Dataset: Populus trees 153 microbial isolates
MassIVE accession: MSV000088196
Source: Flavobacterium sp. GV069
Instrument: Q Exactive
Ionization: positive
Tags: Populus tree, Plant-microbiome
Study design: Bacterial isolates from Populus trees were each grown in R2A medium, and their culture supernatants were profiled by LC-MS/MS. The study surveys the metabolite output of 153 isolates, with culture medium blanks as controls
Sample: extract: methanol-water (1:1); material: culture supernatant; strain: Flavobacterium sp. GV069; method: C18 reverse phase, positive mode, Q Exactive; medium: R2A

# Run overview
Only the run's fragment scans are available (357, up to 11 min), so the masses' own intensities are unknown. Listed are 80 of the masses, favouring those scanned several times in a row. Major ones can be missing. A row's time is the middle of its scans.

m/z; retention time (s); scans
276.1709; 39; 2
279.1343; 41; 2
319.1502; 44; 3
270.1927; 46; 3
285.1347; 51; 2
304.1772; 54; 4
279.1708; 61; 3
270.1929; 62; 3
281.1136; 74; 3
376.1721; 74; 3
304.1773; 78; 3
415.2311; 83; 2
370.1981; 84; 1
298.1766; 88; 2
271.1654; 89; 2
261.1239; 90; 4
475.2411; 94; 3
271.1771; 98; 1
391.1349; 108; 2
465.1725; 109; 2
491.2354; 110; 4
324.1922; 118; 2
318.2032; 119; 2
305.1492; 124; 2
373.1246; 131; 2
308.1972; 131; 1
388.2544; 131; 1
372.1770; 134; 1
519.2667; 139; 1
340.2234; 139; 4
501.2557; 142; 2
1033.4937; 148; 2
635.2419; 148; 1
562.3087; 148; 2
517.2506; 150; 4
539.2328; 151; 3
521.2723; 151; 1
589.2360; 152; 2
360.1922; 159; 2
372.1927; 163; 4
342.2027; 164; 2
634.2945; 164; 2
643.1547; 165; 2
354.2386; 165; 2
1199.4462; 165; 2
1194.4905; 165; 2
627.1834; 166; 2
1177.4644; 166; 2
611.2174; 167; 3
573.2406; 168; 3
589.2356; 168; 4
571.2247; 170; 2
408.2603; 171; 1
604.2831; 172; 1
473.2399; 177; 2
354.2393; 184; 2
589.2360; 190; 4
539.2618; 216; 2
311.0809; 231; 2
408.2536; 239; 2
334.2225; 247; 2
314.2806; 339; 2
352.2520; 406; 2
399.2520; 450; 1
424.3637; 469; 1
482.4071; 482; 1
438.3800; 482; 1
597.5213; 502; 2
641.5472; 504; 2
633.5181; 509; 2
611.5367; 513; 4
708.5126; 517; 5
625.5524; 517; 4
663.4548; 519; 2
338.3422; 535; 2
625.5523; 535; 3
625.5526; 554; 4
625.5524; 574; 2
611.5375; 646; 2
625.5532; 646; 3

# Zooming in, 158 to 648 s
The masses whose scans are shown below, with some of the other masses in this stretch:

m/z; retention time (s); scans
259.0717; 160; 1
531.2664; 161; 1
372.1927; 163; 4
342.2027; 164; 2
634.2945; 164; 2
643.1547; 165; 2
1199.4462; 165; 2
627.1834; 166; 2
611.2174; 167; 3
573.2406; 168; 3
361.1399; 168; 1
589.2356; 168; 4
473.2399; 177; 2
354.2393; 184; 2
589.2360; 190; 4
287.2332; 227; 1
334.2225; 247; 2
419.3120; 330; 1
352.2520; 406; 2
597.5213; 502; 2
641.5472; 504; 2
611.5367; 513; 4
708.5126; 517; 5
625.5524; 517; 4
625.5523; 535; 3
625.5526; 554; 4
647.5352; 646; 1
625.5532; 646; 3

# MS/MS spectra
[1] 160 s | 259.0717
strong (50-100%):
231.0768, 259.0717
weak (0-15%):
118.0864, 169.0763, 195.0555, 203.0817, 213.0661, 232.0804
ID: C13H11N2O4+; most likely C13H10N2O4 as [M+H]+. No structure assigned. (p = 0.97).
Fragment ions: 213.0661 C12H9N2O2+ | 231.0768 C12H11N2O3+ | 259.0717 precursor

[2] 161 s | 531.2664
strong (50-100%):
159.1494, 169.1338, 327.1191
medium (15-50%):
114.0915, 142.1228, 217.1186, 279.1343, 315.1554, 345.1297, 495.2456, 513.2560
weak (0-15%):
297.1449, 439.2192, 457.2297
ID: C23H39N4O10+; most likely C23H38N4O10 as [M+H]+. No structure assigned. (p = 0.96).
Fragment ions: 114.0915 C6H12NO+ | 142.1228 C8H16NO+ | 159.1494 C8H19N2O+ | 169.1338 C9H17N2O+ | 217.1186 C9H17N2O4+ | 279.1343 C14H19N2O4+ | 297.1449 C14H21N2O5+ | 315.1554 C14H23N2O6+ | 327.1191 C14H19N2O7+ | 345.1297 C14H21N2O8+ | 439.2192 C20H31N4O7+ | 457.2297 C20H33N4O8+ | 495.2456 C23H35N4O8+ | 513.2560 C23H37N4O9+

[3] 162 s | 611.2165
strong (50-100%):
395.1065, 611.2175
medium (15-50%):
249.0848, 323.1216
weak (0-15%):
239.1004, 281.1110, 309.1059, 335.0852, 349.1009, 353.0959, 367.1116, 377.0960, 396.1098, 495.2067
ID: C24H36N4NaO13+; most likely C24H36N4O13 as [M+Na]+. No structure assigned. (p = 0.95).
Fragment ions: 239.1004 C9H16N2NaO4+ | 249.0848 C10H14N2NaO4+ | 281.1110 C11H18N2NaO5+ | 309.1059 C12H18N2NaO6+ | 323.1216 C13H20N2NaO6+ | 335.0852 C13H16N2NaO7+ | 349.1009 C14H18N2NaO7+ | 353.0959 C13H18N2NaO8+ | 367.1116 C14H20N2NaO8+ | 377.0960 C15H18N2NaO8+ | 395.1065 C15H20N2NaO9+ | 611.2175 precursor

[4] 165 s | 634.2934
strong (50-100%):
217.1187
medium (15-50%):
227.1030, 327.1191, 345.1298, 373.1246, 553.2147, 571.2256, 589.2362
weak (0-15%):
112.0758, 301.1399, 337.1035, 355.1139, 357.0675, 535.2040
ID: Neutral losses: C2H7N to 589.2362. Fragments with one fitting formula: 112.0758 C6H10NO+. No formula scored well. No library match.

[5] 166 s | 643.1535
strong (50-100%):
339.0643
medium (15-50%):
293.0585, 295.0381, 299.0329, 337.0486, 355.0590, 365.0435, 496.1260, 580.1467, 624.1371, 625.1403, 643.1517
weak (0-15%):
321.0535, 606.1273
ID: Ranked ion formulas (unconfirmed): C27H32ClN2O14+, score 0.17. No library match.

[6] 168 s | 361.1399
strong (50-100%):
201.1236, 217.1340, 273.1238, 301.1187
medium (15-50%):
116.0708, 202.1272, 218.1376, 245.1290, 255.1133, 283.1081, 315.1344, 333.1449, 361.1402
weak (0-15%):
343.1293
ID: C18H21N2O6+; most likely C18H20N2O6 as [M+H]+. No structure assigned. (p = 0.84).
Fragment ions: 116.0708 C5H10NO2+ | 217.1340 C13H17N2O+ | 245.1290 C14H17N2O2+ | 255.1133 C15H15N2O2+ | 273.1238 C15H17N2O3+ | 283.1081 C16H15N2O3+ | 301.1187 C16H17N2O4+ | 315.1344 C17H19N2O4+ | 333.1449 C17H21N2O5+ | 343.1293 C18H19N2O5+ | 361.1402 precursor

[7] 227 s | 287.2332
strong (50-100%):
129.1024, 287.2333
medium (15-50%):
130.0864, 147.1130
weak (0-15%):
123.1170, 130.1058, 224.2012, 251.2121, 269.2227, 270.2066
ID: C15H31N2O3+; most likely C15H30N2O3 as [M+H]+. No structure assigned. (p = 0.99).
Fragment ions: 123.1170 C9H15+ | 129.1024 C6H13N2O+ | 130.0864 C6H12NO2+ | 147.1130 C6H15N2O2+ | 224.2012 C14H26NO+ | 251.2121 C15H27N2O+ | 269.2227 C15H29N2O2+ | 270.2066 C15H28NO3+ | 287.2333 precursor
Ranked candidates for C15H30N2O3 [M+H]+: CC(C)CCCCCC(=O)NC(CCCCN)C(=O)O (in silico) (0.12) | Lys-C9:0, CCCCCCCCC(=O)NC(CCCCN)C(=O)O (in silico) (0.03) | something else (0.85)

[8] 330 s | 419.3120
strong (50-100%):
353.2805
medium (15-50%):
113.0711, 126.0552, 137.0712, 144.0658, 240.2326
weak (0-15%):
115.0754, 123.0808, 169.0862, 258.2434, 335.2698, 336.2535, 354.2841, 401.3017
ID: C21H43N2O6+; most likely C21H42N2O6 as [M+H]+. No structure assigned. (p = 0.97).
Fragment ions: 113.0711 C5H9N2O+ | 123.0808 C8H11O+ | 126.0552 C6H8NO2+ | 137.0712 C7H9N2O+ | 144.0658 C6H10NO3+ | 240.2326 C15H30NO+ | 258.2434 C15H32NO2+ | 335.2698 C20H35N2O2+ | 336.2535 C20H34NO3+ | 353.2805 C20H37N2O3+ | 401.3017 C21H41N2O5+

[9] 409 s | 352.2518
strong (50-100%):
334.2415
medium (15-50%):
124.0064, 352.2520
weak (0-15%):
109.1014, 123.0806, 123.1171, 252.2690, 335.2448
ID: C17H38NO4S+; most likely C17H37NO4S as [M+H]+. No structure assigned. (p = 0.96).
Fragment ions: 109.1014 C8H13+ | 124.0064 C2H6NO3S+ | 252.2690 C17H34N+ | 334.2415 C17H36NO3S+ | 352.2520 precursor

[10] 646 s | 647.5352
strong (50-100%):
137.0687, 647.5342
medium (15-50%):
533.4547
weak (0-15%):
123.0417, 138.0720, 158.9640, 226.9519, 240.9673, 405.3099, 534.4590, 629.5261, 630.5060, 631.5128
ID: C37H72N2NaO5+; most likely C37H72N2O5 as [M+Na]+. No structure assigned. (p = 0.93).
Fragment ions: 137.0687 C5H10N2NaO+ | 405.3099 C22H42N2NaO3+ | 533.4547 C32H62NaO4+ | 630.5060 C37H69NNaO5+ | 647.5342 precursor

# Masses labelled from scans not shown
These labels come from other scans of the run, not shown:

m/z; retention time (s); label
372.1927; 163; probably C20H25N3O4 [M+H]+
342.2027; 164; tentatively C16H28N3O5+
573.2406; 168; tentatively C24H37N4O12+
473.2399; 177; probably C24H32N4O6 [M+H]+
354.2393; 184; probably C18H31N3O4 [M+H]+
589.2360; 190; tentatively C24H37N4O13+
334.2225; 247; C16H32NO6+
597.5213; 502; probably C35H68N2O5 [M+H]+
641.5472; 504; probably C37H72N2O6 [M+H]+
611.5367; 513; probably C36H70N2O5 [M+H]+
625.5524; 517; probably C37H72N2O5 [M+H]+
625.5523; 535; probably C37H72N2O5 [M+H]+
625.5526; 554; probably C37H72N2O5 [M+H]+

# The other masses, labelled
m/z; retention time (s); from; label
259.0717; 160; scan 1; probably C13H10N2O4 [M+H]+
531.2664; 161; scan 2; probably C23H38N4O10 [M+H]+
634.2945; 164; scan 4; not assigned
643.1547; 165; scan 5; not assigned
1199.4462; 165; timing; probably [2M+Na]+ of the molecule that gives 611.2174 (C24H36N4O13)
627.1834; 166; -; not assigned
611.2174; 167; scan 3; probably C24H36N4O13 [M+Na]+
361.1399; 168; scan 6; probably C18H20N2O6 [M+H]+
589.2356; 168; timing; probably [M+H]+ of the molecule that gives 611.2174 (C24H36N4O13)
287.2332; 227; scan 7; probably C15H30N2O3 [M+H]+
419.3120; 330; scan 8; probably C21H42N2O6 [M+H]+
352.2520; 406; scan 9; probably C17H37NO4S [M+H]+
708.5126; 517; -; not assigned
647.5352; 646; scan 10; probably C37H72N2O5 [M+Na]+
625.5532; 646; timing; probably [M+H]+ of the molecule that gives 647.5352 (C37H72N2O5)

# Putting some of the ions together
- At 167 s, 3 masses probably come from one molecule, C24H36N4O13: 611.2174 [M+Na]+, 589.2356 [M+H]+ and 1199.4462 [2M+Na]+.
- At 646 s, 2 masses probably come from one molecule, C37H72N2O5: 647.5352 [M+Na]+ and 625.5532 [M+H]+.